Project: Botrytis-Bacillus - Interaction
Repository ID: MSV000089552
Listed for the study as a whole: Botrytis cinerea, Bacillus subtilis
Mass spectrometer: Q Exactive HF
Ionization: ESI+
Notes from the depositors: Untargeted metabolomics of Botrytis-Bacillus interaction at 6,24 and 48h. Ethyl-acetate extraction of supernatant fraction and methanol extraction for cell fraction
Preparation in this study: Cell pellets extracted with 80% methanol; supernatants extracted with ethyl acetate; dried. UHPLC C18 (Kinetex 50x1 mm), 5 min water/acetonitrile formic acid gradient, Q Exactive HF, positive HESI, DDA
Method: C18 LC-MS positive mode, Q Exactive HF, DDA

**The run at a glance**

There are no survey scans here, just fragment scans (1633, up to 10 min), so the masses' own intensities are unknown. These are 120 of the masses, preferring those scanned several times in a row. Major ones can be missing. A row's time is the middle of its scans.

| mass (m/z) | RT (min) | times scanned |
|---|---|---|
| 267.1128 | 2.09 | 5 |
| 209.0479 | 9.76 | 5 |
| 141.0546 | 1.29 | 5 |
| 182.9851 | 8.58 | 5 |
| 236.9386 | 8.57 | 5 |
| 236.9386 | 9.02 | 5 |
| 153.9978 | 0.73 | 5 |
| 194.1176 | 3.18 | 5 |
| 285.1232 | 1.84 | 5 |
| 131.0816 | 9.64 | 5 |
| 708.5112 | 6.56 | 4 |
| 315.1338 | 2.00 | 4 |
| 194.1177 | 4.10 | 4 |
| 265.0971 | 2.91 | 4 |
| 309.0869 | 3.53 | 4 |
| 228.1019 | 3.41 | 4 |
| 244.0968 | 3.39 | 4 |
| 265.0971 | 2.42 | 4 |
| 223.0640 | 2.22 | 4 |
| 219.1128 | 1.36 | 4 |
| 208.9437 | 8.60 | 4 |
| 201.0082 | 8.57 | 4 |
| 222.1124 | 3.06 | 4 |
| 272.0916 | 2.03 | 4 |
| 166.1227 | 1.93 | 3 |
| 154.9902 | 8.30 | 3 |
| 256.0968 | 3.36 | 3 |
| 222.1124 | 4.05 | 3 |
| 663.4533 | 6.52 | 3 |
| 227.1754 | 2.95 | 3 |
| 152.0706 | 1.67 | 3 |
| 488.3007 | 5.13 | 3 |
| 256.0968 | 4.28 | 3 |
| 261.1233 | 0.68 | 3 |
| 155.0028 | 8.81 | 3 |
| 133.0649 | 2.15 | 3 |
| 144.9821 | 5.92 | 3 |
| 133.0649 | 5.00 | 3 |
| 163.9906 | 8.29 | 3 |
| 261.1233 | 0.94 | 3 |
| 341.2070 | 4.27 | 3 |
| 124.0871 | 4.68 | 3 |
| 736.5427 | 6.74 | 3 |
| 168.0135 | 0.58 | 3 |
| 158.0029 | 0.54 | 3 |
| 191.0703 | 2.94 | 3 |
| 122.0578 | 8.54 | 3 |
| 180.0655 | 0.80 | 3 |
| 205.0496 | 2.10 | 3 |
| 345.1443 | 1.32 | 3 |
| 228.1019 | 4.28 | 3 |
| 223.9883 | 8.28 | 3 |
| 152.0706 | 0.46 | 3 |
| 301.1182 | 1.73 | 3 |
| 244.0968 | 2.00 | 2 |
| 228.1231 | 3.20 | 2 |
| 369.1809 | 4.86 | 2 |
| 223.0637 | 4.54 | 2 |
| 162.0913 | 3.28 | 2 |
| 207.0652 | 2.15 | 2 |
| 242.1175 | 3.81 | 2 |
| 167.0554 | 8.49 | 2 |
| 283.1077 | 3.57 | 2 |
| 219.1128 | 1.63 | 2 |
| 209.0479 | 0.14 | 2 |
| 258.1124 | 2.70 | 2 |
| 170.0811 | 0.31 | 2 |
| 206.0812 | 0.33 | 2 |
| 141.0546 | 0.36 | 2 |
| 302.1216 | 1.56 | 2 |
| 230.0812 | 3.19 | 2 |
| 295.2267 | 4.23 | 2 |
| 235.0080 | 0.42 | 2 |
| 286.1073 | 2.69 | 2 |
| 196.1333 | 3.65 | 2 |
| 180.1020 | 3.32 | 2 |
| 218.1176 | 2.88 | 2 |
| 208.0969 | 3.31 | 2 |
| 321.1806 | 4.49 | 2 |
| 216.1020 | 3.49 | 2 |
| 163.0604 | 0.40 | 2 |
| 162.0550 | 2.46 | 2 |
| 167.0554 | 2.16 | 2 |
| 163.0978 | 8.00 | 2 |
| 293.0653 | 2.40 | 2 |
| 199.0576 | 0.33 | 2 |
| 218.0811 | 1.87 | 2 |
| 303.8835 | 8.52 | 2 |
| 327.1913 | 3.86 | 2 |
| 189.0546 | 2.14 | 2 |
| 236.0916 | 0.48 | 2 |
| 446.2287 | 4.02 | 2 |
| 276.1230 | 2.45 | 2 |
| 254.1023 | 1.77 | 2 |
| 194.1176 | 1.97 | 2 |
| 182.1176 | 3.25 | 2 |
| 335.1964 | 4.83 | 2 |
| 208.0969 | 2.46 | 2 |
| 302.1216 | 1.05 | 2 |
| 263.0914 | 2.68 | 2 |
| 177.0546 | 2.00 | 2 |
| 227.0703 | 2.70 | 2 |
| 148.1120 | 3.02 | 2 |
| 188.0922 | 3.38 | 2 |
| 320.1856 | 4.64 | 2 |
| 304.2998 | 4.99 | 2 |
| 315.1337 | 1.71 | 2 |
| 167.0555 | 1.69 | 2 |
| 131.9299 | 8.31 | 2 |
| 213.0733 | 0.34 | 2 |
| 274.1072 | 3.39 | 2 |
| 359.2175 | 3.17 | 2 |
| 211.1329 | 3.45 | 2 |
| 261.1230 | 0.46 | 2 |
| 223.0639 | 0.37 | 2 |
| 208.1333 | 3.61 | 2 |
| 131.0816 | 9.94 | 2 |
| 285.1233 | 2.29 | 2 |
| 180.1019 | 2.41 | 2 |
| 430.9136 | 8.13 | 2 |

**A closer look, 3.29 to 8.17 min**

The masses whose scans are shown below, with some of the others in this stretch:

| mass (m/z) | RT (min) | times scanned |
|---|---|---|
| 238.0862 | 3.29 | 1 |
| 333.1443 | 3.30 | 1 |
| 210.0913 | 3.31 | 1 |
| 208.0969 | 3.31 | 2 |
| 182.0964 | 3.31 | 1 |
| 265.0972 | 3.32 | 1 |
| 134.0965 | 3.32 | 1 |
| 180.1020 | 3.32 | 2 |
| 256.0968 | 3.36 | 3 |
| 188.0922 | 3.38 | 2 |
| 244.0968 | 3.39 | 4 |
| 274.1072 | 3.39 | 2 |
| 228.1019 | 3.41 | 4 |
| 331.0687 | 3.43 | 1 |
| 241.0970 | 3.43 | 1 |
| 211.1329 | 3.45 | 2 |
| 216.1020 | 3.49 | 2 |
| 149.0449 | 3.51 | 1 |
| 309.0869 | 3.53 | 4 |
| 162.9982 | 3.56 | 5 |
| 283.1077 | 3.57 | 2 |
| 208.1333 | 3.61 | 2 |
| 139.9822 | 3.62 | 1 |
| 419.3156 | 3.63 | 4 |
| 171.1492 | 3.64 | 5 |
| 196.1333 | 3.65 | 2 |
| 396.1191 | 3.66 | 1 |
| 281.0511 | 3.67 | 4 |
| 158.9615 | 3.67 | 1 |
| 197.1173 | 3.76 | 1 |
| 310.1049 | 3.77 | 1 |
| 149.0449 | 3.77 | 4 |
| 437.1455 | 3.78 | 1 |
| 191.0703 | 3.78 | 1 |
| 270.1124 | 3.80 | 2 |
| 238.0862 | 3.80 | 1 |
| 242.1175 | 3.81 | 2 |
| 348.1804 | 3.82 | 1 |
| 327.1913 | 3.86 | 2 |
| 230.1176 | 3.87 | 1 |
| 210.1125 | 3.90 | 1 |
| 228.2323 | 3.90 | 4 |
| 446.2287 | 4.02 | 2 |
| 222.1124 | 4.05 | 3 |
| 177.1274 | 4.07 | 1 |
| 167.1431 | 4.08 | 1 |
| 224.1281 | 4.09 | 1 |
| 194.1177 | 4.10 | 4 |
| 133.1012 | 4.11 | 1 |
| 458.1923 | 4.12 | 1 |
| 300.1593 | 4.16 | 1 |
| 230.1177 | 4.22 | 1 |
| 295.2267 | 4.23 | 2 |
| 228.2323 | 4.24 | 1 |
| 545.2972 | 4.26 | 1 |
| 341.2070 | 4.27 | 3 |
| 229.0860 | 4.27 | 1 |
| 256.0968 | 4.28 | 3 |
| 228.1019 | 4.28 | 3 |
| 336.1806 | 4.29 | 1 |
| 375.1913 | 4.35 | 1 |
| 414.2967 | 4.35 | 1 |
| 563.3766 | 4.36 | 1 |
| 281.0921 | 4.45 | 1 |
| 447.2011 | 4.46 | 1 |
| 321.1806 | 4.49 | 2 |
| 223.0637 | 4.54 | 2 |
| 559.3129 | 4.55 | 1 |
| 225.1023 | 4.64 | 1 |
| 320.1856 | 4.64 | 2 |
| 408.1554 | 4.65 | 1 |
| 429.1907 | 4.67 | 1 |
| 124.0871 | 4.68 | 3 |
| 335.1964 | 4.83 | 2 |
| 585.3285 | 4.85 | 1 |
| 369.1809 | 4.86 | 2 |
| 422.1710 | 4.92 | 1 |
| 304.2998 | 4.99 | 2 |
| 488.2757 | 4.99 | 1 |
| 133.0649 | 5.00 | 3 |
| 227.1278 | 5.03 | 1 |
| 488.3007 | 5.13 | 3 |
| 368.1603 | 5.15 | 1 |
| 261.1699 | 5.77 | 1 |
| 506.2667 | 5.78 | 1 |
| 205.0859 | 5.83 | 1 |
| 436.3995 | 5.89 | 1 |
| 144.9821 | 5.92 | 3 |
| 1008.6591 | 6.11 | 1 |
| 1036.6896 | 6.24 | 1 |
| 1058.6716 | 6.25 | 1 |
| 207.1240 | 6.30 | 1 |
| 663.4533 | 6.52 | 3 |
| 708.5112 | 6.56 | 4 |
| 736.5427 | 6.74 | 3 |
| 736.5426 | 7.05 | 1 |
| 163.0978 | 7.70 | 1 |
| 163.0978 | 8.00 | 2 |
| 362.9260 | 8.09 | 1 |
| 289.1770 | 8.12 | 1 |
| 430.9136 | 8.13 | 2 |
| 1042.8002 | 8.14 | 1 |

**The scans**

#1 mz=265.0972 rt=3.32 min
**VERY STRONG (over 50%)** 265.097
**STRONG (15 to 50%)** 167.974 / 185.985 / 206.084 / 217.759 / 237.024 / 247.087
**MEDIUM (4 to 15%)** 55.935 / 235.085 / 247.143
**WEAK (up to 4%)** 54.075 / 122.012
Ion formula probably C16H13N2O2+.

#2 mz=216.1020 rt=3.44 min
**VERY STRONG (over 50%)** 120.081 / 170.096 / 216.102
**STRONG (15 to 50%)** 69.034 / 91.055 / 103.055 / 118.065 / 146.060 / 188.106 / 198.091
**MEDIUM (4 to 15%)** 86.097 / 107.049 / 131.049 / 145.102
Ion C13H14NO2+, likely [M+H]+ of C13H13NO2; structure open. Estimated probability 0.75.
Peak assignments:
- 69.034 C4H5O+
- 91.055 C7H7+
- 103.055 C8H7+
- 107.049 C7H7O+
- 118.065 C8H8N+
- 120.081 C8H10N+
- 131.049 C9H7O+
- 145.102 C11H13+
- 146.060 C9H8NO+
- 170.096 C12H12N+
- 188.106 C12H14NO+
- 216.102 C13H14NO2+ precursor

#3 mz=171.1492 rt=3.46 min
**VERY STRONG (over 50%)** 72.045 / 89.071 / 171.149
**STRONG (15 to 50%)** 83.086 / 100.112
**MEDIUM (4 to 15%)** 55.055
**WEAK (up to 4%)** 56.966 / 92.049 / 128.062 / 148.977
Ion C9H19N2O+, likely [M+H]+ of C9H18N2O; structure open. Estimated probability 0.90.
Peak assignments:
- 55.055 C4H7+
- 72.045 C3H6NO+
- 83.086 C6H11+
- 89.071 C3H9N2O+
- 100.112 C6H14N+
- 171.149 C9H19N2O+ precursor
Candidates for C9H18N2O [M+H]+, with the chance of each:
- 3-Cyclohexyl-1,1-dimethylurea, CN(C)C(=O)NC1CCCCC1 28%
- none of these 72%

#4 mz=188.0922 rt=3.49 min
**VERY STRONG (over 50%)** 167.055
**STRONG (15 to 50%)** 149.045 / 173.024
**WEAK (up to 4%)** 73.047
Reads as siloxane background ion. Estimated probability 0.95.

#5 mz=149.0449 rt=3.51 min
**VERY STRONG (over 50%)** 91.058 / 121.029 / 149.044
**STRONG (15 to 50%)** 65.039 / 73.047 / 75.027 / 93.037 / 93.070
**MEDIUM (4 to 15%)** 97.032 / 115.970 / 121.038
Ion formula probably C5H9O5+. A better scan would help confirm this. Much of the strong signal is not assigned to this ion.

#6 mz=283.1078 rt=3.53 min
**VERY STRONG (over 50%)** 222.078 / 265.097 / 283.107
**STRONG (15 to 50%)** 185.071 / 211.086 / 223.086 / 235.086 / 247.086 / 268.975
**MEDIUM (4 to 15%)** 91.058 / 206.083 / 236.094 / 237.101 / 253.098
Ion C16H15N2O3+, likely [M+H]+ of C16H14N2O3; structure open. Estimated probability 0.87.
Peak assignments:
- 185.071 C11H9N2O+
- 222.078 C14H10N2O+•
- 223.086 C14H11N2O+
- 235.086 C15H11N2O+
- 247.086 C16H11N2O+
- 253.098 C15H13N2O2+
- 265.097 C16H13N2O2+
- 283.107 C16H15N2O3+ precursor
Candidates, with the chance of each:
- O=C(CO)CCC(=O)c1nccc2c1[nH]c1ccccc12 as [M+H]+ (in silico) 13%
- 3,4,5-trihydroxy-1-(9H-pyrido[3,4-b]indol-1-yl)pentan-1-one, O=C(CC(O)C(O)CO)c1nccc2c1[nH]c1ccccc12 as [M+H-H2O]+ 7%
- OCC(O)C1C=C(O)c2nccc3c4ccccc4n1c23 as [M+H]+ (in silico) 3%
- none of these 77%

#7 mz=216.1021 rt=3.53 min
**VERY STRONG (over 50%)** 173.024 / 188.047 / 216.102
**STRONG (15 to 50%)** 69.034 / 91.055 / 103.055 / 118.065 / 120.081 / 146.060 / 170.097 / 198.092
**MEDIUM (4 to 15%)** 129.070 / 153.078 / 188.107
Ion formula probably C13H14NO2+. Estimated probability 0.64.
Peak assignments:
- 69.034 C4H5O+
- 91.055 C7H7+
- 103.055 C8H7+
- 118.065 C8H8N+
- 120.081 C8H10N+
- 129.070 C10H9+
- 146.060 C9H8NO+
- 170.097 C12H12N+
- 188.107 C12H14NO+
- 198.092 C13H12NO+
- 216.102 C13H14NO2+ precursor

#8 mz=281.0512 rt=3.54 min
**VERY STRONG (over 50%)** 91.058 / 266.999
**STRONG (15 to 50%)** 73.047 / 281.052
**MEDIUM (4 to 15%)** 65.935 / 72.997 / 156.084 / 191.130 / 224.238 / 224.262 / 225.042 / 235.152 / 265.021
Reads as siloxane background ion. Estimated probability 0.95.

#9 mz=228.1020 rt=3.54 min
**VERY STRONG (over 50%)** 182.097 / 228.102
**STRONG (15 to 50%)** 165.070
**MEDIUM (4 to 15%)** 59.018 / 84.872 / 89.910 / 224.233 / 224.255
Ion C14H14NO2+, likely [M+H]+ of C14H13NO2; structure open. Estimated probability 0.85.
Peak assignments:
- 165.070 C13H9+
- 182.097 C13H12N+
- 228.102 C14H14NO2+ precursor

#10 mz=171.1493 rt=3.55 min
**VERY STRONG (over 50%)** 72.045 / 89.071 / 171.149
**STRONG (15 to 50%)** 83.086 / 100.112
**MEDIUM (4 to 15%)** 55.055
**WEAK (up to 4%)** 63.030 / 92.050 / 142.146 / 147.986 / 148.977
Ion C9H19N2O+, likely [M+H]+ of C9H18N2O; structure open. Estimated probability 0.90.
Peak assignments:
- 55.055 C4H7+
- 72.045 C3H6NO+
- 83.086 C6H11+
- 89.071 C3H9N2O+
- 100.112 C6H14N+
- 171.149 C9H19N2O+ precursor
Candidates for C9H18N2O [M+H]+, with the chance of each:
- 3-Cyclohexyl-1,1-dimethylurea, CN(C)C(=O)NC1CCCCC1 28%
- none of these 72%

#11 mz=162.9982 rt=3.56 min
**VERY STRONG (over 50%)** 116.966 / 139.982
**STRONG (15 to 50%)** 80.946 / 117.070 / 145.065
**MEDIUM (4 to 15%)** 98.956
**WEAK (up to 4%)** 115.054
Reads as inorganic or metal-containing ion. Estimated probability 0.80.

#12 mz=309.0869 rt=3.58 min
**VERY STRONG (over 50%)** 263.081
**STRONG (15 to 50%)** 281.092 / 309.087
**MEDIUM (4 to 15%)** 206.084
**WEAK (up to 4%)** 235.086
[M+H]+ of C17H12N2O4, probably Flazin, O=C(O)c1cc2c([nH]c3ccccc32)c(-c2ccc(CO)o2)n1. Estimated probability 0.76.
Peak assignments:
- 263.081 C16H11N2O2+
- 281.092 C16H13N2O3+
- 309.087 C17H13N2O4+ precursor
Candidates for C17H12N2O4 [M+H]+, with the chance of each:
- Flazin, O=C(O)c1cc2c([nH]c3ccccc32)c(-c2ccc(CO)o2)n1 76%
- none of these 24%

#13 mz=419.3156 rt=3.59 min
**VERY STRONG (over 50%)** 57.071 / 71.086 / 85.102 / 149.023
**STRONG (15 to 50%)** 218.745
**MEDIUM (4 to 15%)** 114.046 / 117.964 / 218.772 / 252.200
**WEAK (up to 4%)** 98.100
Ion C26H43O4+, likely [M+H]+ of C26H42O4; structure open. Estimated probability 0.96. Likely class: Benzene and substituted derivatives.
Peak assignments:
- 57.071 C4H9+
- 71.086 C5H11+
- 85.102 C6H13+
- 149.023 C8H5O3+

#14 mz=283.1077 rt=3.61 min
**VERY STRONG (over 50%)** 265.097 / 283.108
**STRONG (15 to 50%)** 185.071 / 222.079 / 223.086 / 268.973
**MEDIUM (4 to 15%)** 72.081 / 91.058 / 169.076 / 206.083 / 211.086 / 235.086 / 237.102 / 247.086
Ion C16H15N2O3+, likely [M+H]+ of C16H14N2O3; structure open. Estimated probability 0.86.
Peak assignments:
- 169.076 C11H9N2+
- 185.071 C11H9N2O+
- 206.083 C14H10N2+•
- 222.079 C14H10N2O+•
- 223.086 C14H11N2O+
- 235.086 C15H11N2O+
- 237.102 C15H13N2O+
- 247.086 C16H11N2O+
- 265.097 C16H13N2O2+
- 283.108 C16H15N2O3+ precursor
Candidates, with the chance of each:
- O=C(CO)CCC(=O)c1nccc2c1[nH]c1ccccc12 as [M+H]+ (in silico) 13%
- 3,4,5-trihydroxy-1-(9H-pyrido[3,4-b]indol-1-yl)pentan-1-one, O=C(CC(O)C(O)CO)c1nccc2c1[nH]c1ccccc12 as [M+H-H2O]+ 7%
- OCC(O)C1C=C(O)c2nccc3c4ccccc4n1c23 as [M+H]+ (in silico) 3%
- none of these 77%

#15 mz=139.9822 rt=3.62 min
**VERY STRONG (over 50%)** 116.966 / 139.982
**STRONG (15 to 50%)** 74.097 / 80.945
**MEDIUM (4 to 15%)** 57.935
Reads as inorganic or metal-containing ion. Estimated probability 0.65.

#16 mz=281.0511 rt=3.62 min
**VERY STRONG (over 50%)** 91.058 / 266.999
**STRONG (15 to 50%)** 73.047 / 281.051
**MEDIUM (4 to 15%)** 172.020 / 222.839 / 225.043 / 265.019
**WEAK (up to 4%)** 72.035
Reads as siloxane background ion. Estimated probability 0.95.

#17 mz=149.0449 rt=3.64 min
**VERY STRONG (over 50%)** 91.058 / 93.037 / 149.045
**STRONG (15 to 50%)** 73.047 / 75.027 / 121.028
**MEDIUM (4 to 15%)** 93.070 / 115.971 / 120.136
Ion formula probably C5H9O5+. A better scan would help confirm this. Much of the strong signal is not assigned to this ion.

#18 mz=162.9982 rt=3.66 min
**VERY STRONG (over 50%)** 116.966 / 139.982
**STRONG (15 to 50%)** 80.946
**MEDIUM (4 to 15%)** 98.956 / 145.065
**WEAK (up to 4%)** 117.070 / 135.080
Reads as inorganic or metal-containing ion. Estimated probability 0.80.

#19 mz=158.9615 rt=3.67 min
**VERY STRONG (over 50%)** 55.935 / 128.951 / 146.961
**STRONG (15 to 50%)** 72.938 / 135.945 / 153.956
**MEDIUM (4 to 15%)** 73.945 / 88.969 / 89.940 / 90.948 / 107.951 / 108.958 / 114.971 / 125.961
Reads as salt cluster ion. Estimated probability 0.80.

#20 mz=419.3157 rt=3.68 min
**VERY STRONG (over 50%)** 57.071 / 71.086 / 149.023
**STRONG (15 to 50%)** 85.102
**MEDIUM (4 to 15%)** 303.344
Ion C26H43O4+, likely [M+H]+ of C26H42O4; structure open. Estimated probability 0.98. Likely class: Benzene and substituted derivatives.
Peak assignments:
- 57.071 C4H9+
- 71.086 C5H11+
- 85.102 C6H13+
- 149.023 C8H5O3+

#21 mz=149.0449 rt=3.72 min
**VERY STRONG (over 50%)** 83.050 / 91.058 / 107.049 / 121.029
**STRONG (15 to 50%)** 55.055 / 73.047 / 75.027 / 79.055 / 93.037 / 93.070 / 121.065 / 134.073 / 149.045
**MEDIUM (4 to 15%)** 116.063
Ion formula probably C5H9O5+. Much of the strong signal is not assigned to this ion.

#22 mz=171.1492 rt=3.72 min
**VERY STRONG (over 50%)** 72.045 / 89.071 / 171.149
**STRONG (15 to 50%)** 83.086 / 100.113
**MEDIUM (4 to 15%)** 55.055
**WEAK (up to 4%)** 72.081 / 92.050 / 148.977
Ion C9H19N2O+, likely [M+H]+ of C9H18N2O; structure open. Estimated probability 0.90.
Peak assignments:
- 55.055 C4H7+
- 72.045 C3H6NO+
- 83.086 C6H11+
- 89.071 C3H9N2O+
- 100.113 C6H14N+
- 171.149 C9H19N2O+ precursor
Candidates for C9H18N2O [M+H]+, with the chance of each:
- 3-Cyclohexyl-1,1-dimethylurea, CN(C)C(=O)NC1CCCCC1 28%
- none of these 72%

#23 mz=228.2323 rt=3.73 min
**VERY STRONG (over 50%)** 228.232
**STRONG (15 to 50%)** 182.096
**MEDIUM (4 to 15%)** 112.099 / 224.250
Ion formula probably C14H30NO+. A better scan would help confirm this.

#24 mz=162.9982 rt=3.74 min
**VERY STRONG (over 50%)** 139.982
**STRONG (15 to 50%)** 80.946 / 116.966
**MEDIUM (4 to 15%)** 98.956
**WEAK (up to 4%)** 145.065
Reads as inorganic or metal-containing ion. Estimated probability 0.80.

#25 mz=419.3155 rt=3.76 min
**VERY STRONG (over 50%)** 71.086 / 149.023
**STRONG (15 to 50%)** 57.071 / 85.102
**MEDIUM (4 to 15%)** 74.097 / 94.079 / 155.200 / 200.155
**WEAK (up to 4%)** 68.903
Ion C26H43O4+, likely [M+H]+ of C26H42O4; structure open. Estimated probability 0.97. Likely class: Benzene and substituted derivatives.
Peak assignments:
- 57.071 C4H9+
- 71.086 C5H11+
- 85.102 C6H13+
- 149.023 C8H5O3+

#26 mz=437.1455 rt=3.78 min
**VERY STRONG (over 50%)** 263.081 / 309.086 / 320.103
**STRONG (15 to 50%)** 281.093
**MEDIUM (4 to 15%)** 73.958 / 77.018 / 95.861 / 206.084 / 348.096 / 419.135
Ion C22H21N4O6+, likely [M+H]+ of C22H20N4O6; structure open.

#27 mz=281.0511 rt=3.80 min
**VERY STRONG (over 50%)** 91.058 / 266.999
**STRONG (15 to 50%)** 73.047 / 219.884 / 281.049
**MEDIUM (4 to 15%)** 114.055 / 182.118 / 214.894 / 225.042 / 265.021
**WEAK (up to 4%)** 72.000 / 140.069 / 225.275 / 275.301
Reads as siloxane background ion. Estimated probability 0.95.

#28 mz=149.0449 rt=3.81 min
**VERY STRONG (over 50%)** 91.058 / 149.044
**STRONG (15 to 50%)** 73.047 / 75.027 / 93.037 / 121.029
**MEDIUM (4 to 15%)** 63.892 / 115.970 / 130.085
Ion formula probably C5H9O5+. A better scan would help confirm this. Much of the strong signal is not assigned to this ion.

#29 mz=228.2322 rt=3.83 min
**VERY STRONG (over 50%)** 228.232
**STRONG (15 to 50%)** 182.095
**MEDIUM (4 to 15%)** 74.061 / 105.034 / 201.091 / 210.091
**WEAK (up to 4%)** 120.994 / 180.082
The ion is C14H30NO+. A better scan would help confirm this.

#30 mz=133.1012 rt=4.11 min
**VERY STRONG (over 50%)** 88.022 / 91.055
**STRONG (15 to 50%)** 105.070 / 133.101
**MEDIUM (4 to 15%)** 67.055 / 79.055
The ion is C10H13+. Estimated probability 1.00.
Peak assignments:
- 67.055 C5H7+
- 79.055 C6H7+
- 91.055 C7H7+
- 105.070 C8H9+
- 133.101 C10H13+ precursor

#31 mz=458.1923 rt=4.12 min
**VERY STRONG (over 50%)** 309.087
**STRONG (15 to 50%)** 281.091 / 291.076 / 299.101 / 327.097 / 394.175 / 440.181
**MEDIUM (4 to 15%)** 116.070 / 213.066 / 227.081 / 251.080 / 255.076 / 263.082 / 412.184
Ion C23H28N3O7+, likely [M+H]+ of C23H27N3O7; structure open.

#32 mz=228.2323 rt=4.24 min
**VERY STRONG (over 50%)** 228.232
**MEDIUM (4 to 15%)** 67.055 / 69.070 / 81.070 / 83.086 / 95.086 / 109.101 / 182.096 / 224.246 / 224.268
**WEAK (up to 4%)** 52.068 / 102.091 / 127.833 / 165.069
Ion formula probably C14H30NO+.

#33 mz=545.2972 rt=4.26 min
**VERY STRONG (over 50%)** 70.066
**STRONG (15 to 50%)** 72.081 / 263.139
Ion formula probably C28H41N4O7+. Estimated probability 0.86.
Peak assignments:
- 70.066 C4H8N+
- 72.081 C4H10N+
- 263.139 C14H19N2O3+

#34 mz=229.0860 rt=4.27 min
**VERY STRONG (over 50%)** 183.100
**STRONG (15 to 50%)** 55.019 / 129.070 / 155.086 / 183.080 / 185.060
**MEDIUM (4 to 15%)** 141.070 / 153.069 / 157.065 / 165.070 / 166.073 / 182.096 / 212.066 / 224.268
Ion C14H13O3+, likely [M+H]+ of C14H12O3; structure open. Estimated probability 0.74.
Peak assignments:
- 55.019 C3H3O+
- 129.070 C10H9+
- 141.070 C11H9+
- 153.069 C12H9+
- 155.086 C12H11+
- 157.065 C11H9O+
- 165.070 C13H9+
- 183.080 C13H11O+
- 185.060 C12H9O2+
Candidates for C14H12O3 [M+H]+, with the chance of each:
- 2-naphthalen-1-yl-4-oxobutanoic acid, O=CCC(C(=O)O)c1cccc2ccccc12 24%
- 2-naphthalen-2-yl-4-oxobutanoic acid, O=CCC(C(=O)O)c1ccc2ccccc2c1 17%
- 4-naphthalen-1-yl-4-oxobutanoic acid, O=C(O)CCC(=O)c1cccc2ccccc12 4%
- none of these 55%

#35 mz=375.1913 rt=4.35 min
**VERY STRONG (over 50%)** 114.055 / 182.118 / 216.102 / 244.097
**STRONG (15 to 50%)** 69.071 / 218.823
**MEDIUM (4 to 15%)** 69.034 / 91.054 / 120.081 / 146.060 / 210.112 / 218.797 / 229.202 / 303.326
Ion C20H27N2O5+, likely [M+H]+ of C20H26N2O5; structure open. Estimated probability 0.82. Likely class: Carboxylic acids and derivatives.
Peak assignments:
- 69.034 C4H5O+
- 69.071 C5H9+
- 91.054 C7H7+
- 114.055 C5H8NO2+
- 120.081 C8H10N+
- 146.060 C9H8NO+
- 182.118 C10H16NO2+
- 210.112 C11H16NO3+
- 216.102 C13H14NO2+
- 244.097 C14H14NO3+

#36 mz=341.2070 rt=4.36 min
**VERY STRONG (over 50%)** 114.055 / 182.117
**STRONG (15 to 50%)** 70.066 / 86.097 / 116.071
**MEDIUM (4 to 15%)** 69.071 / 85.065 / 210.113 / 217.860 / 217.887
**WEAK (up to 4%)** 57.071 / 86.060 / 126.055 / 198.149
Ion C17H29N2O5+, likely [M+H]+ of C17H28N2O5; structure open. Estimated probability 0.90. Likely class: Carboxylic acids and derivatives.
Peak assignments:
- 69.071 C5H9+
- 70.066 C4H8N+
- 85.065 C5H9O+
- 86.097 C5H12N+
- 114.055 C5H8NO2+
- 116.071 C5H10NO2+
- 182.117 C10H16NO2+
- 210.113 C11H16NO3+

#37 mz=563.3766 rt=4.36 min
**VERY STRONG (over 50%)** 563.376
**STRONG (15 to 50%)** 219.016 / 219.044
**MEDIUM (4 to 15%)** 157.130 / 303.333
Ion formula probably C27H56NaO10+. This ion alone may not settle the call.

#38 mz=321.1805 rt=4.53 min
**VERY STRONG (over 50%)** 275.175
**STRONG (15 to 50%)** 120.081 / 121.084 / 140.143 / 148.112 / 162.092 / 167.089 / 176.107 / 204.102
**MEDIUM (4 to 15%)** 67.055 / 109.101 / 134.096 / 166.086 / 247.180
Ion formula probably C17H25N2O4+. Estimated probability 0.68.
Peak assignments:
- 67.055 C5H7+
- 109.101 C8H13+
- 120.081 C8H10N+
- 134.096 C9H12N+
- 140.143 C9H18N+
- 148.112 C10H14N+
- 162.092 C10H12NO+
- 166.086 C9H12NO2+
- 176.107 C11H14NO+
- 204.102 C12H14NO2+
- 247.180 C15H23N2O+

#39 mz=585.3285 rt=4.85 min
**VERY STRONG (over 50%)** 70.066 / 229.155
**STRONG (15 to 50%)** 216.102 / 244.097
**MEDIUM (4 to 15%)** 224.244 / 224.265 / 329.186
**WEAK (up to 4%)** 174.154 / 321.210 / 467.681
Ranked ion formulas (unconfirmed): C31H45N4O7+, score 0.14. By mass alone: 70.066 C4H8N+.

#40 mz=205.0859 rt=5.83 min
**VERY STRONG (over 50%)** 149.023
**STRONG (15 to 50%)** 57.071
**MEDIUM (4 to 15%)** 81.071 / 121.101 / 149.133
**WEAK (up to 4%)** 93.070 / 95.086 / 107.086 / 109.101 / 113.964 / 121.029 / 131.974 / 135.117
Tentatively Monobutyl phthalate, CCCCOC(=O)c1ccccc1C(=O)O (C12H14O4, [M+H-H2O]+). Estimated probability 0.56. Likely class: Benzene and substituted derivatives.
Peak assignments:
- 57.071 C4H9+
- 81.071 C6H9+
- 121.101 C9H13+
- 149.023 C8H5O3+
Candidates for C12H14O4 [M+H-H2O]+, with the chance of each:
- Monobutyl phthalate, CCCCOC(=O)c1ccccc1C(=O)O 56%
- none of these 44%

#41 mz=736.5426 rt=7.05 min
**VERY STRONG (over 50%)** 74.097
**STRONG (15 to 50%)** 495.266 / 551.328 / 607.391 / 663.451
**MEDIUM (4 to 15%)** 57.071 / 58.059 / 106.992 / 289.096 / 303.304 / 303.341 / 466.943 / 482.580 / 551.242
Ion formula probably C51H71NNaO+. A better scan would help confirm this. Estimated probability 0.70.
Peak assignments:
- 57.071 C4H9+
- 74.097 C4H12N+
- 495.266 C35H36NaO+
- 551.328 C39H44NaO+
- 607.391 C43H52NaO+

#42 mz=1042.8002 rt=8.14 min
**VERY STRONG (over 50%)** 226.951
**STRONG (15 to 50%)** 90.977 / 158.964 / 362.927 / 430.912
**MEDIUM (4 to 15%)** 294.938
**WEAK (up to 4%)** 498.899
Reads as salt cluster ion. Estimated probability 0.90.

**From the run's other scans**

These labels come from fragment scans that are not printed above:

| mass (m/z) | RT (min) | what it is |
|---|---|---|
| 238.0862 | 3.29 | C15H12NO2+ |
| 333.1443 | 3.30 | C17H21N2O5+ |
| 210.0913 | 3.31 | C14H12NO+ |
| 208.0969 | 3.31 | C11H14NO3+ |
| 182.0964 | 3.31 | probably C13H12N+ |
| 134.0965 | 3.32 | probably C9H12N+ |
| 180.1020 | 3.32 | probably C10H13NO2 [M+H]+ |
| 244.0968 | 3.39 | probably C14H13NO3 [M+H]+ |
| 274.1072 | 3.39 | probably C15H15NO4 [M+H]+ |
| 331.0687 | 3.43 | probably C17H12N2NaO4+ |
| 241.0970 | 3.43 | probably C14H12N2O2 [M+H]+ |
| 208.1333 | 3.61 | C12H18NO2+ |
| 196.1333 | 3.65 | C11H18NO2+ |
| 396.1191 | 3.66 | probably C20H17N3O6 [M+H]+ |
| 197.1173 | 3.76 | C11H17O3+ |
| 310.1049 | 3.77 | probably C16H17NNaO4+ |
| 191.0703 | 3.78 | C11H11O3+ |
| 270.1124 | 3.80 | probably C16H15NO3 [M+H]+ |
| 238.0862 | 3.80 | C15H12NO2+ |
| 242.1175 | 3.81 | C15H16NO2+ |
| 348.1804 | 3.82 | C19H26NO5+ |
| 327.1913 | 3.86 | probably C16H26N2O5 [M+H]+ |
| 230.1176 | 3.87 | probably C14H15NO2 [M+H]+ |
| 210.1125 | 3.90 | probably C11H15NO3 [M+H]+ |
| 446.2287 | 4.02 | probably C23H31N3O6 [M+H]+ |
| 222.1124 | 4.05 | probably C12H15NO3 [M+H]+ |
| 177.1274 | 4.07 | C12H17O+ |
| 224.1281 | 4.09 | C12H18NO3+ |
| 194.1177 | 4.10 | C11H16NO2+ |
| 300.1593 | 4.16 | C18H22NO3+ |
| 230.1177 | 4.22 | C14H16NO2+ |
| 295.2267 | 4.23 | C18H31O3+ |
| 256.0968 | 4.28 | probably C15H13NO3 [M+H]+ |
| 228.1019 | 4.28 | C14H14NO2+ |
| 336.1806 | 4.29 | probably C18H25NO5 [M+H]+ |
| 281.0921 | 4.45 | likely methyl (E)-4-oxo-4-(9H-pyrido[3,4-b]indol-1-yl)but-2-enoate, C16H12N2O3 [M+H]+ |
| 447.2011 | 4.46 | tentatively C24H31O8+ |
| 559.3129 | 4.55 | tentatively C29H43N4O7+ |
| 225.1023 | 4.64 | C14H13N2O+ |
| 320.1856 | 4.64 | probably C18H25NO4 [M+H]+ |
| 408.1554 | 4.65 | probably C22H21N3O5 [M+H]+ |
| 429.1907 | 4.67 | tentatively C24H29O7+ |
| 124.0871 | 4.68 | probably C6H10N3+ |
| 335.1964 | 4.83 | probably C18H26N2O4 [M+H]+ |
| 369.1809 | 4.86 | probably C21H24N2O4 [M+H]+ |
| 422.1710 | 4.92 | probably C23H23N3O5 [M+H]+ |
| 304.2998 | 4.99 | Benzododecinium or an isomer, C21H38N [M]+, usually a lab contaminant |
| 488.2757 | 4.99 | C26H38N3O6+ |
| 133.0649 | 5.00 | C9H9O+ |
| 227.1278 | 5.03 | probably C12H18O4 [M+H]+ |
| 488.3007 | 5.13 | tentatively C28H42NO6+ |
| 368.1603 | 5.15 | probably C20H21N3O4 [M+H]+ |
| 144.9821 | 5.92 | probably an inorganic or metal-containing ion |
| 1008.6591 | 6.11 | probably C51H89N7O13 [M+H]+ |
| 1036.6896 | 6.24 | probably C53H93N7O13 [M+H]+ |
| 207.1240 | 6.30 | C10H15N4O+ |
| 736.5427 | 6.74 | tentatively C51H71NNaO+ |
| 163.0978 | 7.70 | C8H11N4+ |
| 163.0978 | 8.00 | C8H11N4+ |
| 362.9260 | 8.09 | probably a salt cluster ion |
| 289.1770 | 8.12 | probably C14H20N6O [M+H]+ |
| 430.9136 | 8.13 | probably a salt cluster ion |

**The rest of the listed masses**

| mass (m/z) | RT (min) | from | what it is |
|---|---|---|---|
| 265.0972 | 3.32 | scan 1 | tentatively C16H13N2O2+ |
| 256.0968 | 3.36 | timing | probably [M+H-H2O]+ of the molecule that gives 274.1072 (C15H15NO4) |
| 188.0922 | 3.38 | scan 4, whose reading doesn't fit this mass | not assigned |
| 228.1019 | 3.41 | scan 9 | probably C14H13NO2 [M+H]+ |
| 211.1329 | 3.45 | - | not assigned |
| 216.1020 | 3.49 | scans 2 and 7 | probably C13H13NO2 [M+H]+ |
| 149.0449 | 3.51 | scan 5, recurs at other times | tentatively C5H9O5+ (the spectrum may be mixed) (perhaps background, or a peak's tail) |
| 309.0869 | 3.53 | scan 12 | likely Flazin, C17H12N2O4 [M+H]+ |
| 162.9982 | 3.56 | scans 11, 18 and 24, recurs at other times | probably an inorganic or metal-containing ion (perhaps background, or a peak's tail) |
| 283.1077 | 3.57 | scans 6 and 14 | probably C16H14N2O3 [M+H]+ |
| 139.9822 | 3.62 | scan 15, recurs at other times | probably an inorganic or metal-containing ion (perhaps background, or a peak's tail) |
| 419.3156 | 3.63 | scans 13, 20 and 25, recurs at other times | probably C26H42O4 [M+H]+ (perhaps background, or a peak's tail) |
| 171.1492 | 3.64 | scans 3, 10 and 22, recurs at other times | probably C9H18N2O [M+H]+ (perhaps background, or a peak's tail) |
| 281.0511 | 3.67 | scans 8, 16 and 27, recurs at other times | probably a siloxane background ion (perhaps background, or a peak's tail) |
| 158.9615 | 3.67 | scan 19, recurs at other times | probably a salt cluster ion (perhaps background, or a peak's tail) |
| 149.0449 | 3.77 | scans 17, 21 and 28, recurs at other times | tentatively C5H9O5+ (the spectrum may be mixed) (perhaps background, or a peak's tail) |
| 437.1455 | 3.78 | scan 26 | probably C22H20N4O6 [M+H]+ |
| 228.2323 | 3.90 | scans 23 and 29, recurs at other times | tentatively C14H30NO+ (perhaps background, or a peak's tail) |
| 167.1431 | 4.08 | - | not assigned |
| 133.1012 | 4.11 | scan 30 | C10H13+ |
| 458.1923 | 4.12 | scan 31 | probably C23H27N3O7 [M+H]+ |
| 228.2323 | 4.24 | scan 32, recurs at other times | tentatively C14H30NO+ (perhaps background, or a peak's tail) |
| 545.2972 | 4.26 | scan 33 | tentatively C28H41N4O7+ |
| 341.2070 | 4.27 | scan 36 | probably C17H28N2O5 [M+H]+ |
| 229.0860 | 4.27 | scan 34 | probably C14H12O3 [M+H]+ |
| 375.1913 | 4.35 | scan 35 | probably C20H26N2O5 [M+H]+ |
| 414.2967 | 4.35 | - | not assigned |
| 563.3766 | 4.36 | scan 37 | tentatively C27H56NaO10+ |
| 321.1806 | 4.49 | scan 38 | tentatively C17H25N2O4+ |
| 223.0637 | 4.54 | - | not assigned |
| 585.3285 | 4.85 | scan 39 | not assigned |
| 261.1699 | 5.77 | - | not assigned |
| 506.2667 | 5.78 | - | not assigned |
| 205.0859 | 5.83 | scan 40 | tentatively Monobutyl phthalate, C12H14O4 [M+H-H2O]+, usually a lab contaminant |
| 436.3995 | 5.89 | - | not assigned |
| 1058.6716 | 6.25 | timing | probably [M+Na]+ of the molecule that gives 1036.6896 (C53H93N7O13) |
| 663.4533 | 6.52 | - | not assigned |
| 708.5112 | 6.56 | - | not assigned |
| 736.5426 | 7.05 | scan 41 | tentatively C51H71NNaO+ |
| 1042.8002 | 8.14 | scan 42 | probably a salt cluster ion |

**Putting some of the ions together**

- At 3.39 min, 2 masses probably come from one molecule, C15H15NO4: 274.1072 [M+H]+ and 256.0968 [M+H-H2O]+.
- At 6.24 min, 2 masses probably come from one molecule, C53H93N7O13: 1036.6896 [M+H]+ and 1058.6716 [M+Na]+.